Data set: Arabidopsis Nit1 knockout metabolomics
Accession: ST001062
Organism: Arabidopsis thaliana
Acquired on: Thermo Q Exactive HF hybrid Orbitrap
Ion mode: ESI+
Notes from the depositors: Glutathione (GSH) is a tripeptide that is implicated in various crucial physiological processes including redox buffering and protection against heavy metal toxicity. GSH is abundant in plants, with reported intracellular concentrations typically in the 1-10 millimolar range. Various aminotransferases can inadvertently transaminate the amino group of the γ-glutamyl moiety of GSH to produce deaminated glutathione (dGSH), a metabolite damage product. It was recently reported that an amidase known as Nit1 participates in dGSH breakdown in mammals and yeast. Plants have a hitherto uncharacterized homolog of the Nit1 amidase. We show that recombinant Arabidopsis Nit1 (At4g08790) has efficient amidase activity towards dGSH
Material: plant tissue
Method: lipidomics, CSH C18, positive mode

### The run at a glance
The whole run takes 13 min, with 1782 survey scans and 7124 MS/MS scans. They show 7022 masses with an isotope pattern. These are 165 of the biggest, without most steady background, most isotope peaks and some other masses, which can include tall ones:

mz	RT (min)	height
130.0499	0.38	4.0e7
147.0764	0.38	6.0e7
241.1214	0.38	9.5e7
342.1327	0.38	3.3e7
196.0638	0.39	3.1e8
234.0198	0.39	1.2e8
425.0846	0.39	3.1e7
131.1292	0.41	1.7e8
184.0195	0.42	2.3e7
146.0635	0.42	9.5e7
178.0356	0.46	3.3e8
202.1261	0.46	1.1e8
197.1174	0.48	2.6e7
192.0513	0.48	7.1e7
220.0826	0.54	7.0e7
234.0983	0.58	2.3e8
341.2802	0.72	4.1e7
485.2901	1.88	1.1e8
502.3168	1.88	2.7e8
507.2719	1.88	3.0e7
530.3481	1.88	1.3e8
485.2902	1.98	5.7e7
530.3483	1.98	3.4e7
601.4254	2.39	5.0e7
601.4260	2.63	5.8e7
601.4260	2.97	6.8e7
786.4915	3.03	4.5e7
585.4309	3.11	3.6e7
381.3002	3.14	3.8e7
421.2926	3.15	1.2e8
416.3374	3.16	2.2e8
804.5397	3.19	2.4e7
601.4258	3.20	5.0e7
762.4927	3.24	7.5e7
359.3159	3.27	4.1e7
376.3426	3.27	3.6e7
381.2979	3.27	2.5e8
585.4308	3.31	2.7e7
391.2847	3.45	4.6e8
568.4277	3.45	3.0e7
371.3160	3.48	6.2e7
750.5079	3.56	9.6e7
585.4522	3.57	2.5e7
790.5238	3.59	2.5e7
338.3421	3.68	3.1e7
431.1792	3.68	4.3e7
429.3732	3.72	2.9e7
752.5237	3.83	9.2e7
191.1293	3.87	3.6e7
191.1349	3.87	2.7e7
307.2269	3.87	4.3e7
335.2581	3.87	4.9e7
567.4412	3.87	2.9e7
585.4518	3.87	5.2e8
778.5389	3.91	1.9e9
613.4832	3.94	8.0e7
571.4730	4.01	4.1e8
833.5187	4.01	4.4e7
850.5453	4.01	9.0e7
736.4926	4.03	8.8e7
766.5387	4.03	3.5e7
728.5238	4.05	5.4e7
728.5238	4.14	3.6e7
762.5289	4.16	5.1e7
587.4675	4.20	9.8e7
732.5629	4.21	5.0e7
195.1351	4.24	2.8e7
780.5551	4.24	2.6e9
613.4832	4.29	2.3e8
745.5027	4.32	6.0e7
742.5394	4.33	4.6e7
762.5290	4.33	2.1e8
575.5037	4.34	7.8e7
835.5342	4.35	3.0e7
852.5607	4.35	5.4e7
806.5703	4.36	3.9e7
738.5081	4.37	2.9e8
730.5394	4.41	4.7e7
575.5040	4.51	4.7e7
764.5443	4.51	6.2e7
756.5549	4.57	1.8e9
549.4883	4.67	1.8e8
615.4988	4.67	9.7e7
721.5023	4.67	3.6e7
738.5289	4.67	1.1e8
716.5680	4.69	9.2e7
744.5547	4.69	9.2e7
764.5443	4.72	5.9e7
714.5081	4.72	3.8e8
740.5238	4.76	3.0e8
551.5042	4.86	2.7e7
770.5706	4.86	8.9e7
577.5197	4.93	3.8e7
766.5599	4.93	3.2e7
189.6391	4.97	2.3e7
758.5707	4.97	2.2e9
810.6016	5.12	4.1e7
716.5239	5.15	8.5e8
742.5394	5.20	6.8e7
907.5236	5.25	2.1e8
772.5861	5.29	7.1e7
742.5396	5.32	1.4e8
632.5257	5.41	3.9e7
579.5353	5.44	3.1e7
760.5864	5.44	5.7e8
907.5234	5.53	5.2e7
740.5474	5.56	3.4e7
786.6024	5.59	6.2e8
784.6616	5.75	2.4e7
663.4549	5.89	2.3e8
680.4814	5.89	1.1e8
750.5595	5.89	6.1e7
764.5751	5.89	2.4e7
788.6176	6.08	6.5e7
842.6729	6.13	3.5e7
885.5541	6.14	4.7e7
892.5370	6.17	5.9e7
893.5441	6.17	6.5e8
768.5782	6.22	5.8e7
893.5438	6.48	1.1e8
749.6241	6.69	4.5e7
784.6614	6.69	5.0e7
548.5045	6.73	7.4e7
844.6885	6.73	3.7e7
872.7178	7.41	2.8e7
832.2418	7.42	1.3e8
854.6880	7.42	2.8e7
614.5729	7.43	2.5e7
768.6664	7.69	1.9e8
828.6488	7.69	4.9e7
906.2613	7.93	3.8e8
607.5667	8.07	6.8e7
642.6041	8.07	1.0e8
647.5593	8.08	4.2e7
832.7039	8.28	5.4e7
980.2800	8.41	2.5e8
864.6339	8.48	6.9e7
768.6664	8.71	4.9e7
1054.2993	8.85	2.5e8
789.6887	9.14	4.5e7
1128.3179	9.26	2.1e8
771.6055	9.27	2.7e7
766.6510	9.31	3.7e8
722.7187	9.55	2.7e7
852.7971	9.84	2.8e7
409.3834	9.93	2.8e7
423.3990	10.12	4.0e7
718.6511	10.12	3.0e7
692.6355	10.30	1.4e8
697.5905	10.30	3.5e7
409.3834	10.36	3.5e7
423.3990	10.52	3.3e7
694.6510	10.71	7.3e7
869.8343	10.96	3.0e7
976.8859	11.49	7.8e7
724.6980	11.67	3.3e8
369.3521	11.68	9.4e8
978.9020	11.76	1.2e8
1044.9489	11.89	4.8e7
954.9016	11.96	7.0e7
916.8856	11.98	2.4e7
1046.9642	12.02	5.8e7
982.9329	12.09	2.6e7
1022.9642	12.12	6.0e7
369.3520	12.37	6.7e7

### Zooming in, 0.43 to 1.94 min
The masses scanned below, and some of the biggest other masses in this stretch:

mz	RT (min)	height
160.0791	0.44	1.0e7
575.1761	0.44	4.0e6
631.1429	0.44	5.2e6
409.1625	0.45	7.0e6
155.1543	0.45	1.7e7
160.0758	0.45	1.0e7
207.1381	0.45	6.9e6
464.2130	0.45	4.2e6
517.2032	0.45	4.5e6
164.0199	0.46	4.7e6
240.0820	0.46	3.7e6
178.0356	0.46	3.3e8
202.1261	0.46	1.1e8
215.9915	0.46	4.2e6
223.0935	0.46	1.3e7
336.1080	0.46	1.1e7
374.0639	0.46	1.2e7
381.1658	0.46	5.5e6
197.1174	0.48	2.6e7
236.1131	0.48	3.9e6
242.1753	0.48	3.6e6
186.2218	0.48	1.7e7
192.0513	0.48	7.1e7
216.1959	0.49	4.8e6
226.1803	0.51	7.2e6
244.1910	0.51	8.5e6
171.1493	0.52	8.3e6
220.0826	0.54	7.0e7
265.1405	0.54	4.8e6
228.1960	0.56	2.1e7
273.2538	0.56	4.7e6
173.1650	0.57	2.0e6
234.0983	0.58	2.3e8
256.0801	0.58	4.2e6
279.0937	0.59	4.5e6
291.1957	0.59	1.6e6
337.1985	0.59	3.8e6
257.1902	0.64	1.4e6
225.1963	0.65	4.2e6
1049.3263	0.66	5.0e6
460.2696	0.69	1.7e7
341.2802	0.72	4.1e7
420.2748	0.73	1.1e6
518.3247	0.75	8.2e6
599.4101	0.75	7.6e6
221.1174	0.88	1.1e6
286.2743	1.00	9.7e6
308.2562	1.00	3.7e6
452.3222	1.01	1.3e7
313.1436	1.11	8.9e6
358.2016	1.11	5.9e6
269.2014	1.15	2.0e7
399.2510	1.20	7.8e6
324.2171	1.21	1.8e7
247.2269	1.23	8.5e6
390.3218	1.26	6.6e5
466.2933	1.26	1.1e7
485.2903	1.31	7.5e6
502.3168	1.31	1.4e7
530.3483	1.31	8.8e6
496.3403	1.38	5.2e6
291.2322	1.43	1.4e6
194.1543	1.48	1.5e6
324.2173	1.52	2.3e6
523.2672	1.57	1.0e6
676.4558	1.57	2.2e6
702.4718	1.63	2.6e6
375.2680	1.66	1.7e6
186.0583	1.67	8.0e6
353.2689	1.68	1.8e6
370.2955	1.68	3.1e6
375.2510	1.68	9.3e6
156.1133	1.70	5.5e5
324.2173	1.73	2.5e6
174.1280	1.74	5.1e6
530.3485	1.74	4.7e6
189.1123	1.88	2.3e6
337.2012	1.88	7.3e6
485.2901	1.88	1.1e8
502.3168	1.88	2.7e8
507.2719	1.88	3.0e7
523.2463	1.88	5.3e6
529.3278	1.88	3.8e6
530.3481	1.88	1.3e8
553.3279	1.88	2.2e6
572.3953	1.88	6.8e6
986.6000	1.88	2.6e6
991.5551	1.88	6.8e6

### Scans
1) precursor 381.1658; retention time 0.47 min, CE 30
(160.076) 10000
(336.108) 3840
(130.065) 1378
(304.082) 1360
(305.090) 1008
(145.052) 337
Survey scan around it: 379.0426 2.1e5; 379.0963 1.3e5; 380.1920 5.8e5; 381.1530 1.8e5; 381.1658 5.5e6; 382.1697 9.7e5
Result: Ion C18H25N2O7+, likely [M+H]+ of C18H24N2O7; structure open. Confidence 0.74.
Fragment ions:
  130.065 C9H8N+
  160.076 C10H10NO+
  304.082 C15H14NO6+
  305.090 C15H15NO6+•
  336.108 C16H18NO7+ (loss of C2H7N)

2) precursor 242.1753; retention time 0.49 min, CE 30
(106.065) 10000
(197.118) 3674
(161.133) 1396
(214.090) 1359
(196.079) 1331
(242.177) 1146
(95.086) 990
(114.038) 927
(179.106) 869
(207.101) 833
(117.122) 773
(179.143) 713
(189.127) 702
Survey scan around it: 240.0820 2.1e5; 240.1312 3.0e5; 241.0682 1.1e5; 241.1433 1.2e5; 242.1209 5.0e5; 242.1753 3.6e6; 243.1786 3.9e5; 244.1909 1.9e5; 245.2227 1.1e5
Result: The ion is C13H24NO3+. Confidence 0.91.
Fragment ions:
  95.086 C7H11+ (loss of C6H13NO3)
  106.065 C7H8N+
  161.133 C12H17+
  179.106 C11H15O2+
  179.143 C12H19O+ (loss of CH5NO2)
  189.127 C13H17O+ (loss of 2 H2O + NH3)
  197.118 C11H17O3+ (loss of C2H7N)
  242.177 C13H24NO3+ precursor

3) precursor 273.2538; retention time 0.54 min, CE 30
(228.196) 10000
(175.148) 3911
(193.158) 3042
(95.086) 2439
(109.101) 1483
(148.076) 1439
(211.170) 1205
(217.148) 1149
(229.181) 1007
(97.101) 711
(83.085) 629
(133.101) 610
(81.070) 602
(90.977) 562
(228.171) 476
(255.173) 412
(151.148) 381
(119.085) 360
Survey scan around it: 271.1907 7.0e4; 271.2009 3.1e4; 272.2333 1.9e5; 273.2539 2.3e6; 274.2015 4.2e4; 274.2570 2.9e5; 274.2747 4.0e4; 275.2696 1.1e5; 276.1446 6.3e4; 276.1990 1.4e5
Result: The ion is C15H33N2O2+. Another ion of the same compound would help confirm this. Confidence 0.91.
Fragment ions:
  81.070 C6H9+
  83.085 C6H11+ (loss of C9H22N2O2)
  95.086 C7H11+
  97.101 C7H13+ (loss of C8H20N2O2)
  109.101 C8H13+
  133.101 C10H13+
  228.196 C13H26NO2+ (loss of C2H7N)

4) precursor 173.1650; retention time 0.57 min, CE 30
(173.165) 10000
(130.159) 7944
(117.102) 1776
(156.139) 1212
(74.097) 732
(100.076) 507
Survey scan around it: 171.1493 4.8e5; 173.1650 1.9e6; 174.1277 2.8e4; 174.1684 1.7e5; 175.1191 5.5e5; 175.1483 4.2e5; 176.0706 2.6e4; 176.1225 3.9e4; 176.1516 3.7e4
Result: Ion C9H21N2O+, likely [M+H]+ of C9H20N2O; structure open. Confidence 0.99. Class: Organic carbonic acids and derivatives.
Chance of each structure for C9H20N2O [M+H]+:
  0.46 1,1-dibutylurea, CCCCN(CCCC)C(N)=O
  0.54 other
Fragment ions:
  74.097 C4H12N+ (loss of C5H9NO)
  100.076 C5H10NO+ (loss of C4H11N)
  117.102 C5H13N2O+ (loss of C4H8)
  130.159 C8H20N+ (loss of HNCO)
  156.139 C9H18NO+ (loss of NH3)
  173.165 C9H21N2O+ precursor

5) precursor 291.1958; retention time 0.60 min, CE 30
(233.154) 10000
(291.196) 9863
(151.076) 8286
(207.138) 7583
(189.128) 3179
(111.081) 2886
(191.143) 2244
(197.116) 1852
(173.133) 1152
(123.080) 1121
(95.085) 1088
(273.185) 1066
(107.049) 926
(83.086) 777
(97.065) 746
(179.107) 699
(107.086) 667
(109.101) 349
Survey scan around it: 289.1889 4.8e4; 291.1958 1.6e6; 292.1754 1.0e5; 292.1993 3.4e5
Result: The ion is C18H27O3+. Confidence 0.99.
Fragment ions:
  83.086 C6H11+
  95.085 C7H11+ (loss of C11H16O3)
  97.065 C6H9O+ (loss of C12H18O2)
  107.049 C7H7O+ (loss of C11H20O2)
  107.086 C8H11+ (loss of C10H16O3)
  111.081 C7H11O+ (loss of C11H16O2)
  123.080 C8H11O+ (loss of C10H16O2)
  151.076 C9H11O2+ (loss of C9H16O)
  173.133 C13H17+ (loss of C5H10O3)
  179.107 C11H15O2+ (loss of C7H12O)
  189.128 C13H17O+ (loss of C5H10O2)
  191.143 C13H19O+ (loss of C5H8O2)
  197.116 C11H17O3+ (loss of C7H10)
  207.138 C13H19O2+ (loss of C5H8O)
  233.154 C15H21O2+ (loss of C3H6O)
  273.185 C18H25O2+ (loss of H2O)
  291.196 C18H27O3+ precursor

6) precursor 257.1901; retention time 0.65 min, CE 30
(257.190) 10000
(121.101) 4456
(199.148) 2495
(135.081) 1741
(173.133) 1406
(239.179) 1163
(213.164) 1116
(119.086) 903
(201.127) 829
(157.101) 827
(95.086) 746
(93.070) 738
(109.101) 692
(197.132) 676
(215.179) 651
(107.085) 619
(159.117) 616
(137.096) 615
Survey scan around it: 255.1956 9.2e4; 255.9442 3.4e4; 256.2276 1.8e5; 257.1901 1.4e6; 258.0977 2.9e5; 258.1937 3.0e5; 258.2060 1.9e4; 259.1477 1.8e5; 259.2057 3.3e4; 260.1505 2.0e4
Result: The ion is C18H25O+. Confidence 1.00.
Fragment ions:
  93.070 C7H9+ (loss of C11H16O)
  95.086 C7H11+ (loss of C11H14O)
  107.085 C8H11+ (loss of C10H14O)
  109.101 C8H13+ (loss of C10H12O)
  119.086 C9H11+ (loss of C9H14O)
  135.081 C9H11O+ (loss of C9H14)
  137.096 C9H13O+ (loss of C9H12)
  157.101 C12H13+ (loss of C6H12O)
  159.117 C12H15+ (loss of C6H10O)
  173.133 C13H17+ (loss of C5H8O)
  197.132 C15H17+ (loss of C3H8O)
  199.148 C15H19+ (loss of C3H6O)
  201.127 C14H17O+ (loss of C4H8)
  213.164 C16H21+ (loss of C2H4O)
  215.179 C16H23+ (loss of C2H2O)
  239.179 C18H23+ (loss of H2O)
  257.190 C18H25O+ precursor

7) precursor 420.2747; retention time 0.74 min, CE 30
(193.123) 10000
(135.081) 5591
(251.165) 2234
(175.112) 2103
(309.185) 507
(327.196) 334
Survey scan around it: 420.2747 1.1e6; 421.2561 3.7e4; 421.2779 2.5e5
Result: The ion is C24H38NO5+. Confidence 1.00. Class: Benzene and substituted derivatives.
Fragment ions:
  135.081 C9H11O+
  175.112 C12H15O+
  193.123 C12H17O2+
  251.165 C15H23O3+ (loss of C9H15NO2)
  309.185 C21H25O2+

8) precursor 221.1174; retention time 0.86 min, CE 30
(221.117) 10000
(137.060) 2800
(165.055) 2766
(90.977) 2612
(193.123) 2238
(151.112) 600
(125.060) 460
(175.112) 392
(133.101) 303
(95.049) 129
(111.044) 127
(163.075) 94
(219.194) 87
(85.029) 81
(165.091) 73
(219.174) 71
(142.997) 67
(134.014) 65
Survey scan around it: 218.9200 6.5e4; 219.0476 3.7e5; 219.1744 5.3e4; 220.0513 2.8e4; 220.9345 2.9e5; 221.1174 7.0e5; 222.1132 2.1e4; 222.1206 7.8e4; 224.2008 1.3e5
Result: Ion C13H17O3+, likely [M+H]+ of C13H16O3; structure open. Confidence 0.92.
Chance of each structure for C13H16O3 [M+H]+:
  0.20 8-methoxy-2,2-dimethyl-3,4-dihydrochromene-6-carbaldehyde, COc1cc(C=O)cc2c1OC(C)(C)CC2
  0.04 7-methoxy-2,2-dimethyl-3,4-dihydrochromene-6-carbaldehyde, COc1cc2c(cc1C=O)CCC(C)(C)O2
  0.03 2-hydroxy-4-methoxy-5-(2-methylbut-3-en-2-yl)benzaldehyde, C=CC(C)(C)c1cc(C=O)c(O)cc1OC
  0.73 other
Fragment ions:
  95.049 C6H7O+ (loss of C7H10O2)
  111.044 C6H7O2+ (loss of C7H10O)
  125.060 C7H9O2+ (loss of C6H8O)
  133.101 C10H13+ (loss of C3H4O3)
  137.060 C8H9O2+ (loss of C5H8O)
  151.112 C10H15O+ (loss of C3H2O2)
  165.055 C9H9O3+ (loss of C4H8)
  175.112 C12H15O+ (loss of CH2O2)
  193.123 C12H17O2+ (loss of CO)
  221.117 C13H17O3+ precursor

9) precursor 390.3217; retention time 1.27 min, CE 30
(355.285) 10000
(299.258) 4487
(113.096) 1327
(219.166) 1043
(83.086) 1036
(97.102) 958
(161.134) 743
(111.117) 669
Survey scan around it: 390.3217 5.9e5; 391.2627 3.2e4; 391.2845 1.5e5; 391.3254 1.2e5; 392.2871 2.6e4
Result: The ion is C21H44NO5+. Confidence 0.99. Class: Glycerolipids.
Fragment ions:
  83.086 C6H11+
  97.102 C7H13+
  111.117 C8H15+
  113.096 C7H13O+
  161.134 C12H17+
  299.258 C18H35O3+ (loss of C3H9NO2)
  355.285 C21H39O4+ (loss of H2O + NH3)

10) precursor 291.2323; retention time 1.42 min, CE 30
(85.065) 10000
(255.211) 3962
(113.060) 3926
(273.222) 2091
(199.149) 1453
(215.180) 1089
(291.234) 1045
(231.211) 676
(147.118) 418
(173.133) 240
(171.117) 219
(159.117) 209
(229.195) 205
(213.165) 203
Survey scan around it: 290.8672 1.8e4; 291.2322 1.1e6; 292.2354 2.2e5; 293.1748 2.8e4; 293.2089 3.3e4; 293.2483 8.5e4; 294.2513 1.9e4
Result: The ion is C19H31O2+. Confidence 1.00.
Fragment ions:
  85.065 C5H9O+
  113.060 C6H9O2+ (loss of C13H22)
  147.118 C11H15+ (loss of C8H16O2)
  215.180 C16H23+ (loss of C3H8O2)
  231.211 C17H27+ (loss of C2H4O2)
  255.211 C19H27+ (loss of 2 H2O)
  273.222 C19H29O+ (loss of H2O)
  291.234 C19H31O2+ precursor

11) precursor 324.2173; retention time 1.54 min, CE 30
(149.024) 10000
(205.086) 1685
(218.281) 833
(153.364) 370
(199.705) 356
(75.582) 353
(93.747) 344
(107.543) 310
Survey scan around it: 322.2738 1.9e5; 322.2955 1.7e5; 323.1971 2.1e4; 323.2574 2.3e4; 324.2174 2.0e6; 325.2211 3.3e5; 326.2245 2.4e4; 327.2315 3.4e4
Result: Ion C18H30NO4+, likely [M+NH4]+ of C18H26O4; structure open. Confidence 0.98. Class: Benzene and substituted derivatives.
Chance of each structure for C18H26O4 [M+NH4]+:
  0.18 1-O-butyl 2-O-hexyl benzene-1,2-dicarboxylate, CCCCCCOC(=O)c1ccccc1C(=O)OCCCC
  0.82 other
Fragment ions:
  149.024 C8H5O3+

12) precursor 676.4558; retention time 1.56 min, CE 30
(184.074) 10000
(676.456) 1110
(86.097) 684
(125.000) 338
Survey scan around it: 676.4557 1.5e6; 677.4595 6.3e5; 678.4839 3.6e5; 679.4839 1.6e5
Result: Best ion formula, uncertain: C35H67NO9P+.
Fragment ions:
  86.097 C5H12N+
  184.074 C5H15NO4P+
  676.456 C35H67NO9P+ precursor

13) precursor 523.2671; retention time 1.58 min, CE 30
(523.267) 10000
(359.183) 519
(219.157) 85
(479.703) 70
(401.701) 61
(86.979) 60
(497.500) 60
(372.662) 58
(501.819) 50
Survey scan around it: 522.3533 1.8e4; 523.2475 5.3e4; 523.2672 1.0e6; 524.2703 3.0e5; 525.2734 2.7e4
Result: Best ion formula, uncertain: C29H40NaO7+. This scan alone may not settle the call. Confidence 0.75.
Fragment ions:
  359.183 C19H28NaO5+ (loss of C10H12O2)
  523.267 C29H40NaO7+ precursor

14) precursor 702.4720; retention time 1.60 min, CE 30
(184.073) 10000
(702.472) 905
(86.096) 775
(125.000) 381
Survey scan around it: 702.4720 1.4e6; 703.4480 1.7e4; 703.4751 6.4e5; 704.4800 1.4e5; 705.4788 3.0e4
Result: Best ion formula, uncertain: C37H69NO9P+.
Fragment ions:
  86.096 C5H12N+
  184.073 C5H15NO4P+
  702.472 C37H69NO9P+ precursor

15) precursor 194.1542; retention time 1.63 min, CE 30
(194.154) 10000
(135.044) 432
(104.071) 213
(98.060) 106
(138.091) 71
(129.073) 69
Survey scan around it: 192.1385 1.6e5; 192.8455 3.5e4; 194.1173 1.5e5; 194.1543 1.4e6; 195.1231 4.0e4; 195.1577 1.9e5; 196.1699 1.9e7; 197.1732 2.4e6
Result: Neutral losses: C4H8 to 138.091. Low-mass fragments fit 98.060 C5H8NO+. Formula: undetermined. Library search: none.

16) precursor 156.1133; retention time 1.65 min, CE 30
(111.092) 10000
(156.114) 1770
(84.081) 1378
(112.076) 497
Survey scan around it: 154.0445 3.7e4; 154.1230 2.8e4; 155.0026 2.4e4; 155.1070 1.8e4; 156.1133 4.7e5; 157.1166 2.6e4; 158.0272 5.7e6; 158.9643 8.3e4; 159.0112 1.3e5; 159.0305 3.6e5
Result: Ion C7H14N3O+, likely [M+H]+ of C7H13N3O; structure open. Confidence 0.71. Class: Carboxylic acids and derivatives.
Fragment ions:
  84.081 C5H10N+ (loss of C2H4N2O)
  111.092 C6H11N2+ (loss of CH3NO)
  112.076 C6H10NO+ (loss of CH4N2)
  156.114 C7H14N3O+ precursor

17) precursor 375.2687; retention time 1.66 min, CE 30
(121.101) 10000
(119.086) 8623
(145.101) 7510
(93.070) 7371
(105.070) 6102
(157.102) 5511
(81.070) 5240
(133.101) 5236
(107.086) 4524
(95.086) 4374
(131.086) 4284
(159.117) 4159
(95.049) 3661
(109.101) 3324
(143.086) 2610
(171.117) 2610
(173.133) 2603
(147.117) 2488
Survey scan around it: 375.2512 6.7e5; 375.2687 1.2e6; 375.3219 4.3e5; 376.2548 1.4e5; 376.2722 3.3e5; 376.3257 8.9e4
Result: Best ion formula, uncertain: C27H35O+. Confidence 0.74.
Fragment ions:
  81.070 C6H9+
  93.070 C7H9+
  95.049 C6H7O+
  95.086 C7H11+
  105.070 C8H9+
  107.086 C8H11+
  109.101 C8H13+
  119.086 C9H11+
  131.086 C10H11+
  133.101 C10H13+
  143.086 C11H11+
  145.101 C11H13+
  147.117 C11H15+
  157.102 C12H13+
  159.117 C12H15+
  171.117 C13H15+
  173.133 C13H17+

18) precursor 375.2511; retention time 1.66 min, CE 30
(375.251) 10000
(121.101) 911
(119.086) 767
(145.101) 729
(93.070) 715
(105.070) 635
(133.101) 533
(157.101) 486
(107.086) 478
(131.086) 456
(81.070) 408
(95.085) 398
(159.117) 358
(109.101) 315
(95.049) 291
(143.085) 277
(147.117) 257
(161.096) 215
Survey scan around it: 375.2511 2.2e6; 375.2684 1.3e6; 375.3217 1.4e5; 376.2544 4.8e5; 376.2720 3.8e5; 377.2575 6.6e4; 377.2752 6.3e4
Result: Ion C21H36NaO4+, likely [M+Na]+ of C21H36O4; structure open. Confidence 0.85.
Fragment ions:
  81.070 C6H9+
  93.070 C7H9+
  95.049 C6H7O+
  95.085 C7H11+
  105.070 C8H9+
  107.086 C8H11+
  109.101 C8H13+
  119.086 C9H11+
  131.086 C10H11+
  133.101 C10H13+
  143.085 C11H11+
  145.101 C11H13+
  147.117 C11H15+
  157.101 C12H13+
  159.117 C12H15+
  161.096 C11H13O+
  375.251 C21H36NaO4+ precursor

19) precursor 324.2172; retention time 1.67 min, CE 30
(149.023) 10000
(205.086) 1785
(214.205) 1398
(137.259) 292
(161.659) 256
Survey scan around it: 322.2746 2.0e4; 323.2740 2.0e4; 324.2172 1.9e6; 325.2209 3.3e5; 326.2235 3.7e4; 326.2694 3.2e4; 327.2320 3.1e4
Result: The ion is C18H30NO4+. Confidence 0.92. Class: Benzene and substituted derivatives.
Fragment ions:
  149.023 C8H5O3+

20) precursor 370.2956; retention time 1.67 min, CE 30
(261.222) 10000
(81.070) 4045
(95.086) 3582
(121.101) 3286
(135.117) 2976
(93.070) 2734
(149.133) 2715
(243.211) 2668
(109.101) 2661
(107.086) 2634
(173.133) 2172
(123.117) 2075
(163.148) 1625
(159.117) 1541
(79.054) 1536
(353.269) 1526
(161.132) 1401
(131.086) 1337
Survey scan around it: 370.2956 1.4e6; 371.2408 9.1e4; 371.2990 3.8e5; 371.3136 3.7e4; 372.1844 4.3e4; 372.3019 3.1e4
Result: Comes out with scan 18, and the two masses fit one molecule, C21H36O4, as [M+Na]+ there and [M+NH4]+ here. C21H36O4, [M+NH4]+: MG 18:3 or an isomer (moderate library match). Class: monoacylglycerol.
Fragment ions:
  79.054 C6H7+
  81.070 C6H9+
  93.070 C7H9+
  95.086 C7H11+
  107.086 C8H11+
  109.101 C8H13+
  123.117 C9H15+
  131.086 C10H11+
  135.117 C10H15+
  149.133 C11H17+
  159.117 C12H15+
  161.132 C12H17+
  163.148 C12H19+
  173.133 C13H17+
  243.211 C18H27+
  261.222 C18H29O+

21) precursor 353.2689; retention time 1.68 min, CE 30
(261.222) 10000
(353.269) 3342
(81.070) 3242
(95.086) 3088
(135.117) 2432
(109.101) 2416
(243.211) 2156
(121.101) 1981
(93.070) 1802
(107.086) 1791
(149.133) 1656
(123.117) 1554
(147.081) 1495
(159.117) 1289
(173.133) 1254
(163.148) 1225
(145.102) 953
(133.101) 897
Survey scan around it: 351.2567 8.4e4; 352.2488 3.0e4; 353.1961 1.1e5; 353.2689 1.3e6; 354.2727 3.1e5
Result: Elutes with scan 20, and the two masses fit one molecule, C21H36O4, as [M+NH4]+ there and [M+H]+ here. The ion is then C21H37O4+.
Fragment ions:
  81.070 C6H9+
  93.070 C7H9+
  95.086 C7H11+
  107.086 C8H11+
  109.101 C8H13+
  123.117 C9H15+
  133.101 C10H13+
  135.117 C10H15+
  145.102 C11H13+
  147.081 C10H11O+
  149.133 C11H17+
  159.117 C12H15+
  163.148 C12H19+ (loss of C9H18O4)
  173.133 C13H17+
  243.211 C18H27+
  261.222 C18H29O+ (loss of C3H8O3)
  353.269 C21H37O4+ precursor

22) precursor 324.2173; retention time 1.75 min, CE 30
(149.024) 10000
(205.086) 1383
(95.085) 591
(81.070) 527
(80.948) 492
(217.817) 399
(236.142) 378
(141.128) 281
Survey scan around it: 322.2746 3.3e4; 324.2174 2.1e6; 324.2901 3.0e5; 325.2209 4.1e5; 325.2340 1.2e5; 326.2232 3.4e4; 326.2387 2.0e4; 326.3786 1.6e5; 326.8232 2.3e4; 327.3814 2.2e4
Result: Ion C18H30NO4+, likely [M+NH4]+ of C18H26O4; structure open. Confidence 0.97. Class: Benzene and substituted derivatives.
Chance of each structure for C18H26O4 [M+NH4]+:
  0.12 1-O-butyl 2-O-hexyl benzene-1,2-dicarboxylate, CCCCCCOC(=O)c1ccccc1C(=O)OCCCC
  0.88 other
Fragment ions:
  81.070 C6H9+
  95.085 C7H11+
  149.024 C8H5O3+

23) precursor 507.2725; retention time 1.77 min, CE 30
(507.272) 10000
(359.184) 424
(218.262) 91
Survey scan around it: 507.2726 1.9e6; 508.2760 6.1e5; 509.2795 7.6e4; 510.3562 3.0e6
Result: Best ion formula, uncertain: C29H40NaO6+. Confidence 0.77.
Chance of each structure for C29H40O6 [M+Na]+:
  0.11 CCCc1ccc(C2OC(C(O)CO)C3OC(c4ccc(CCC)cc4)OC(CCC)C3O2)cc1
  0.89 other
Fragment ions:
  359.184 C19H28NaO5+ (loss of C10H12O)
  507.272 C29H40NaO6+ precursor

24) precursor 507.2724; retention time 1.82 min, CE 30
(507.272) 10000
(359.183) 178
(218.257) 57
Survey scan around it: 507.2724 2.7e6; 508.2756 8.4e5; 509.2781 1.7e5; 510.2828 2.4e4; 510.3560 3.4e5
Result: Best ion formula, uncertain: C29H40NaO6+. Confidence 0.77.
Chance of each structure for C29H40O6 [M+Na]+:
  0.11 CCCc1ccc(C2OC(C(O)CO)C3OC(c4ccc(CCC)cc4)OC(CCC)C3O2)cc1
  0.89 other
Fragment ions:
  359.183 C19H28NaO5+ (loss of C10H12O)
  507.272 C29H40NaO6+ precursor

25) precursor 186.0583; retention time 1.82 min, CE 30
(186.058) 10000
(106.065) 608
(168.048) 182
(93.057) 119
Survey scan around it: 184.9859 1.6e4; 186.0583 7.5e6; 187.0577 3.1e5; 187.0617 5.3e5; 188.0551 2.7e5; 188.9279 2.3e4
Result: Best ion formula, uncertain: C8H12NO2S+. The call may need more than this one scan. Confidence 0.73.
Fragment ions:
  93.057 C6H7N+•
  106.065 C7H8N+ (loss of CH4O2S)
  168.048 C8H10NOS+ (loss of H2O)
  186.058 C8H12NO2S+ precursor

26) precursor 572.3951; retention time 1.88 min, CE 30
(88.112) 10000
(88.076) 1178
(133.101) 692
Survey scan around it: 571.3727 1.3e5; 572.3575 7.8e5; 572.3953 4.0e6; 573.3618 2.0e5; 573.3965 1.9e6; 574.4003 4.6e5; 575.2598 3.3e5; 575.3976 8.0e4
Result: Precursor ion composition C34H54NO6+; no structure assigned.
Fragment ions:
  133.101 C10H13+

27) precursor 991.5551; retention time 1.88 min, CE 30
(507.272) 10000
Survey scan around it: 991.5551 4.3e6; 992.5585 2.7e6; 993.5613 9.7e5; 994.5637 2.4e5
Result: Appears at about the same time as scan 23, and together they fit one molecule, C29H40O6, as [M+Na]+ there and [2M+Na]+ here. [2M+Na]+ of C29H40O6; a weak lead is CCCc1ccc(C2OC(C(O)CO)C3OC(c4ccc(CCC)cc4)OC(CCC)C3O2)cc1 or something close to it. Another ion of the same compound would help confirm this. Confidence 0.68.
Fragment ions:
  507.272 C29H40NaO6+

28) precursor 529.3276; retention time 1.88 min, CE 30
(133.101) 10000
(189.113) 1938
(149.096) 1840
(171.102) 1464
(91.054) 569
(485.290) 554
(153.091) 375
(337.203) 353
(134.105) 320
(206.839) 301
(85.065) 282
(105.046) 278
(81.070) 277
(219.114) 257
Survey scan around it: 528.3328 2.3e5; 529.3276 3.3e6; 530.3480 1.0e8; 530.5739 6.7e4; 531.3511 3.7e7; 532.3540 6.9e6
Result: Low-mass fragments fit 171.102 C9H15O3+, 149.096 C10H13O+, 133.101 C10H13+, 91.054 C7H7+. Formula: undetermined. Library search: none.

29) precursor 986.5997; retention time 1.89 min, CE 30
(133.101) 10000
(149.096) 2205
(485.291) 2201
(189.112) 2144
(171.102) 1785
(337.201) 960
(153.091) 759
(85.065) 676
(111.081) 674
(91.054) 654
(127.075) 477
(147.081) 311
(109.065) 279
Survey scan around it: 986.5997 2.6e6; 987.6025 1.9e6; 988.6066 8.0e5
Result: Elutes with scan 27, and the two masses fit one molecule, C29H40O6, as [2M+Na]+ there and [2M+NH4]+ here. Likely CCCc1ccc(C2OC(C(O)CO)C3OC(c4ccc(CCC)cc4)OC(CCC)C3O2)cc1 (C29H40O6, [2M+NH4]+). Another ion of the same compound would help confirm this. Confidence 0.71.
Fragment ions:
  85.065 C5H9O+
  91.054 C7H7+ benzyl/tropylium
  111.081 C7H11O+
  127.075 C7H11O2+
  133.101 C10H13+
  149.096 C10H13O+
  153.091 C9H13O2+
  171.102 C9H15O3+
  189.112 C9H17O4+
  337.201 C19H29O5+
  485.291 C29H41O6+

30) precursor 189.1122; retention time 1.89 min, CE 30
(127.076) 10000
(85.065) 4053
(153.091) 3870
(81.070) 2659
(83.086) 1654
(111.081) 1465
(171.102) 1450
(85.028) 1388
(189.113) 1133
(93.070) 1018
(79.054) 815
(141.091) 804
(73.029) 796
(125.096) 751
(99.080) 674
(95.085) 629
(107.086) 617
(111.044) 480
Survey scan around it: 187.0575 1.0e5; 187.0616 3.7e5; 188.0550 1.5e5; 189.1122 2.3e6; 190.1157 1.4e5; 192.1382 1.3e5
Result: Appears at about the same time as scan 29, whose fragments include this mass, so it may be a piece broken off in the ion source. Without that clue: The ion is C9H17O4+. May be an in-source fragment. Confidence 1.00.
Fragment ions:
  73.029 C3H5O2+ (loss of C6H12O2)
  79.054 C6H7+
  81.070 C6H9+ (loss of C3H8O4)
  83.086 C6H11+ (loss of C3H6O4)
  85.028 C4H5O2+ (loss of C5H12O2)
  85.065 C5H9O+ (loss of C4H8O3)
  93.070 C7H9+
  95.085 C7H11+ (loss of C2H6O4)
  99.080 C6H11O+ (loss of C3H6O3)
  107.086 C8H11+
  111.044 C6H7O2+
  111.081 C7H11O+ (loss of C2H6O3)
  125.096 C8H13O+ (loss of CH2O2 + H2O)
  127.076 C7H11O2+ (loss of C2H6O2)
  141.091 C8H13O2+ (loss of CH4O2)
  153.091 C9H13O2+ (loss of 2 H2O)
  171.102 C9H15O3+ (loss of H2O)
  189.113 C9H17O4+ precursor

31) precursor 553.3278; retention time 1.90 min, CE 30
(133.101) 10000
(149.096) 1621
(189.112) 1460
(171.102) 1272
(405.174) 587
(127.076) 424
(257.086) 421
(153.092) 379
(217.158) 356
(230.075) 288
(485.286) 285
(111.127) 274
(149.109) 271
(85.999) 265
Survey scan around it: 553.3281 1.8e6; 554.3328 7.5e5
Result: Low-mass fragments fit 171.102 C9H15O3+, 149.096 C10H13O+, 133.101 C10H13+. Formula: undetermined. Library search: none.

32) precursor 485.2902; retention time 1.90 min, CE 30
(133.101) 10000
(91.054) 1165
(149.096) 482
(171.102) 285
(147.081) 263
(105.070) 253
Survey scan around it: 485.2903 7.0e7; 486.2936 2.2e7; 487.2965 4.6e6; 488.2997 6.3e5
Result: Appears at about the same time as scan 29, and together they fit one molecule, C29H40O6, as [2M+NH4]+ there and [M+H]+ here. C29H40O6, [M+H]+: CCCc1ccc(C2OC(C(O)CO)C3OC(c4ccc(CCC)cc4)OC(CCC)C3O2)cc1 or an isomer (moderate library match). (Benzene and substituted derivatives).
Fragment ions:
  91.054 C7H7+
  105.070 C8H9+
  133.101 C10H13+
  147.081 C10H11O+
  149.096 C10H13O+

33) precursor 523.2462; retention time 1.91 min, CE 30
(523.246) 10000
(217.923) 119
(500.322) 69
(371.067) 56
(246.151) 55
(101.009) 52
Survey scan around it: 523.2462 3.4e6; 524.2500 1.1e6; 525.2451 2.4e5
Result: Elutes with scan 27, and together they fit one molecule, C29H40O6, as [2M+Na]+ there and [M+K]+ here. The ion is then C29H40KO6+.

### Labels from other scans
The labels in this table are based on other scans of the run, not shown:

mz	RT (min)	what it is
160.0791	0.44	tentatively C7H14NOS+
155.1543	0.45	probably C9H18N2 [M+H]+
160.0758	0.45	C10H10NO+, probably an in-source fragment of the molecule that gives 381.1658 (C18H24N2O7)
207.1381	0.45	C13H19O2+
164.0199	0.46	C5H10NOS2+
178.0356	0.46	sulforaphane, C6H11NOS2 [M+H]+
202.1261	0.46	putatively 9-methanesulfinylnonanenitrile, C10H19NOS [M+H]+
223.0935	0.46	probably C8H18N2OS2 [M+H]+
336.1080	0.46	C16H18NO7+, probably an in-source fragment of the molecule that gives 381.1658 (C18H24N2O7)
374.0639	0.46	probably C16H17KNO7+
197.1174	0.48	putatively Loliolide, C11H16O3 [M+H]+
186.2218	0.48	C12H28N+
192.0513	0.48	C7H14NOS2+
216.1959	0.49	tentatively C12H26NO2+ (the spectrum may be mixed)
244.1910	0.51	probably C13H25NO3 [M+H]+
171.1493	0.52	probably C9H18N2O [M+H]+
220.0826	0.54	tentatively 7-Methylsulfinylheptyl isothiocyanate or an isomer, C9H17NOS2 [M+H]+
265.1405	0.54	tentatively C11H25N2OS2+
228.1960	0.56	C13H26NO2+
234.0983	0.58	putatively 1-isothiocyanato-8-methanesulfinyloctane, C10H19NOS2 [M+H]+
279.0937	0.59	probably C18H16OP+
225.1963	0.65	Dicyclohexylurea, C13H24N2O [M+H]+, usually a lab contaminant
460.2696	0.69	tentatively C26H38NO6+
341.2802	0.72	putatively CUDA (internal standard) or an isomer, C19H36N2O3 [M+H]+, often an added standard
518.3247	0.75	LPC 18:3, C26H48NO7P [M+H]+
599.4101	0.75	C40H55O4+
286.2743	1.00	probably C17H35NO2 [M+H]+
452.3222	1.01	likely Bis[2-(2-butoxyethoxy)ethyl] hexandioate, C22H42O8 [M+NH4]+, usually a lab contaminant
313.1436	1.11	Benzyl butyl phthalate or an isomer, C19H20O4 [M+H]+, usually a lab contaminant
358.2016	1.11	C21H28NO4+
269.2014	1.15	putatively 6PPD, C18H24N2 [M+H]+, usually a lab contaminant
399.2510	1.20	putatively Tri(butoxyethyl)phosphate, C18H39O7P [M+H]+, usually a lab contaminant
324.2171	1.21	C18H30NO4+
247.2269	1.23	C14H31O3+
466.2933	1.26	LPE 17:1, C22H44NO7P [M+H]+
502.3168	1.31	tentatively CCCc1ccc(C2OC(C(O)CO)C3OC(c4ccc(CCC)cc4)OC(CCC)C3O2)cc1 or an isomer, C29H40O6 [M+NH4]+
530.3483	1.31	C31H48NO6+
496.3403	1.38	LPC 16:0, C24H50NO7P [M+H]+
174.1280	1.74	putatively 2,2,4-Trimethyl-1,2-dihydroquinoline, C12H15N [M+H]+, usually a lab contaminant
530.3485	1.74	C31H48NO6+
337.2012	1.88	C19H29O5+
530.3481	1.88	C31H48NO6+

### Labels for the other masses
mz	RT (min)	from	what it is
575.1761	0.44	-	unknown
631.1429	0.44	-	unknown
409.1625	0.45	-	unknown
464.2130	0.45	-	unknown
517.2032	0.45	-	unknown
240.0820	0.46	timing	probably [M+K]+ of the molecule that gives 202.1261 (putatively 9-methanesulfinylnonanenitrile)
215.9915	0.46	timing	probably [M+K]+ of the molecule that gives 178.0356 (sulforaphane)
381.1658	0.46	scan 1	probably C18H24N2O7 [M+H]+
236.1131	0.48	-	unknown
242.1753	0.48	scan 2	C13H24NO3+
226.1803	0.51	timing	probably [M+H-H2O]+ of the molecule that gives 244.1910 (C13H25NO3)
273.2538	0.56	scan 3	probably C15H33N2O2+
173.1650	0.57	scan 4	probably C9H20N2O [M+H]+
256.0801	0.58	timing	probably [M+Na]+ of the molecule that gives 234.0983 (putatively 1-isothiocyanato-8-methanesulfinyloctane)
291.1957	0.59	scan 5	C18H27O3+
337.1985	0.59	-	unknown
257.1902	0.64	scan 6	C18H25O+
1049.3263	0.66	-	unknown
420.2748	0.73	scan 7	C24H38NO5+
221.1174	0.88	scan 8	probably C13H16O3 [M+H]+
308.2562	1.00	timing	probably [M+Na]+ of the molecule that gives 286.2743 (C17H35NO2)
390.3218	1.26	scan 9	C21H44NO5+
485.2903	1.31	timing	probably [M+H]+ of the molecule that gives 502.3168 (C29H40O6)
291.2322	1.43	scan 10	C19H31O2+
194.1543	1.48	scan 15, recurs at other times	unknown (perhaps background, or a peak's tail)
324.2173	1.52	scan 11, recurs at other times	probably C18H26O4 [M+NH4]+ (perhaps background, or a peak's tail)
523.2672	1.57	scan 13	tentatively C29H40NaO7+
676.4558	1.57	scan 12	tentatively C35H67NO9P+
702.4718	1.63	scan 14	tentatively C37H69NO9P+
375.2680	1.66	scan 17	tentatively C27H35O+
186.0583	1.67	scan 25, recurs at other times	tentatively C8H12NO2S+ (perhaps background, or a peak's tail)
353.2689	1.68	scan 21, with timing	probably [M+H]+ of the molecule that gives 370.2955 (tentatively MG 18:3 or an isomer)
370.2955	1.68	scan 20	tentatively MG 18:3 or an isomer, C21H36O4 [M+NH4]+
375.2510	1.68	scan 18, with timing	probably [M+Na]+ of the molecule that gives 370.2955 (tentatively MG 18:3 or an isomer)
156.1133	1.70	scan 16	probably C7H13N3O [M+H]+
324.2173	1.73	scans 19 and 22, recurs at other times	probably C18H26O4 [M+NH4]+ (perhaps background, or a peak's tail)
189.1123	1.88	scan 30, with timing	C9H17O4+, probably an in-source fragment of the molecule that gives 986.6000 (C29H40O6)
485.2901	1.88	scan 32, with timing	probably [M+H]+ of the molecule that gives 986.6000 (C29H40O6)
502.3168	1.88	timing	probably [M+NH4]+ of the molecule that gives 986.6000 (C29H40O6)
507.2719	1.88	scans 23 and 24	tentatively C29H40NaO6+, which with 523.2463 fits [M+Na]+ of C29H40O6
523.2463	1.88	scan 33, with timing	probably [M+K]+ of the molecule that gives 507.2719 (tentatively C29H40O6)
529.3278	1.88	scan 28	unknown
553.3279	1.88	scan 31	unknown
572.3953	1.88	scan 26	C34H54NO6+
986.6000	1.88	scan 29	likely CCCc1ccc(C2OC(C(O)CO)C3OC(c4ccc(CCC)cc4)OC(CCC)C3O2)cc1, C29H40O6 [2M+NH4]+
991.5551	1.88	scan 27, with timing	probably [2M+Na]+ of the molecule that gives 986.6000 (C29H40O6)

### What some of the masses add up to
- At 0.46 min, 2 masses probably come from one molecule, sulforaphane (C6H11NOS2): 178.0356 [M+H]+ and 215.9915 [M+K]+.
- At 0.46 min, 2 masses probably come from one molecule, putatively 9-methanesulfinylnonanenitrile (C10H19NOS): 202.1261 [M+H]+ and 240.0820 [M+K]+.
- At 0.46 min, 3 masses probably come from one molecule, C18H24N2O7: 381.1658 [M+H]+, 160.0758 fragment and 336.1080 fragment.
- At 0.51 min, 2 masses probably come from one molecule, C13H25NO3: 244.1910 [M+H]+ and 226.1803 [M+H-H2O]+.
- At 0.58 min, 2 masses probably come from one molecule, putatively 1-isothiocyanato-8-methanesulfinyloctane (C10H19NOS2): 234.0983 [M+H]+ and 256.0801 [M+Na]+.
- At 1.00 min, 2 masses probably come from one molecule, C17H35NO2: 286.2743 [M+H]+ and 308.2562 [M+Na]+.
- At 1.31 min, 2 masses probably come from one molecule, tentatively CCCc1ccc(C2OC(C(O)CO)C3OC(c4ccc(CCC)cc4)OC(CCC)C3O2)cc1 or an isomer (C29H40O6): 502.3168 [M+NH4]+ and 485.2903 [M+H]+.
- At 1.68 min, 3 masses probably come from one molecule, tentatively MG 18:3 or an isomer (C21H36O4): 370.2955 [M+NH4]+, 353.2689 [M+H]+ and 375.2510 [M+Na]+.
- At 1.88 min, 5 masses probably come from one molecule, likely CCCc1ccc(C2OC(C(O)CO)C3OC(c4ccc(CCC)cc4)OC(CCC)C3O2)cc1 (C29H40O6): 986.6000 [2M+NH4]+, 485.2901 [M+H]+, 502.3168 [M+NH4]+, 991.5551 [2M+Na]+ and 189.1123 fragment.
- At 1.88 min, 2 masses probably come from one molecule, C29H40O6: 507.2719 [M+Na]+ and 523.2463 [M+K]+.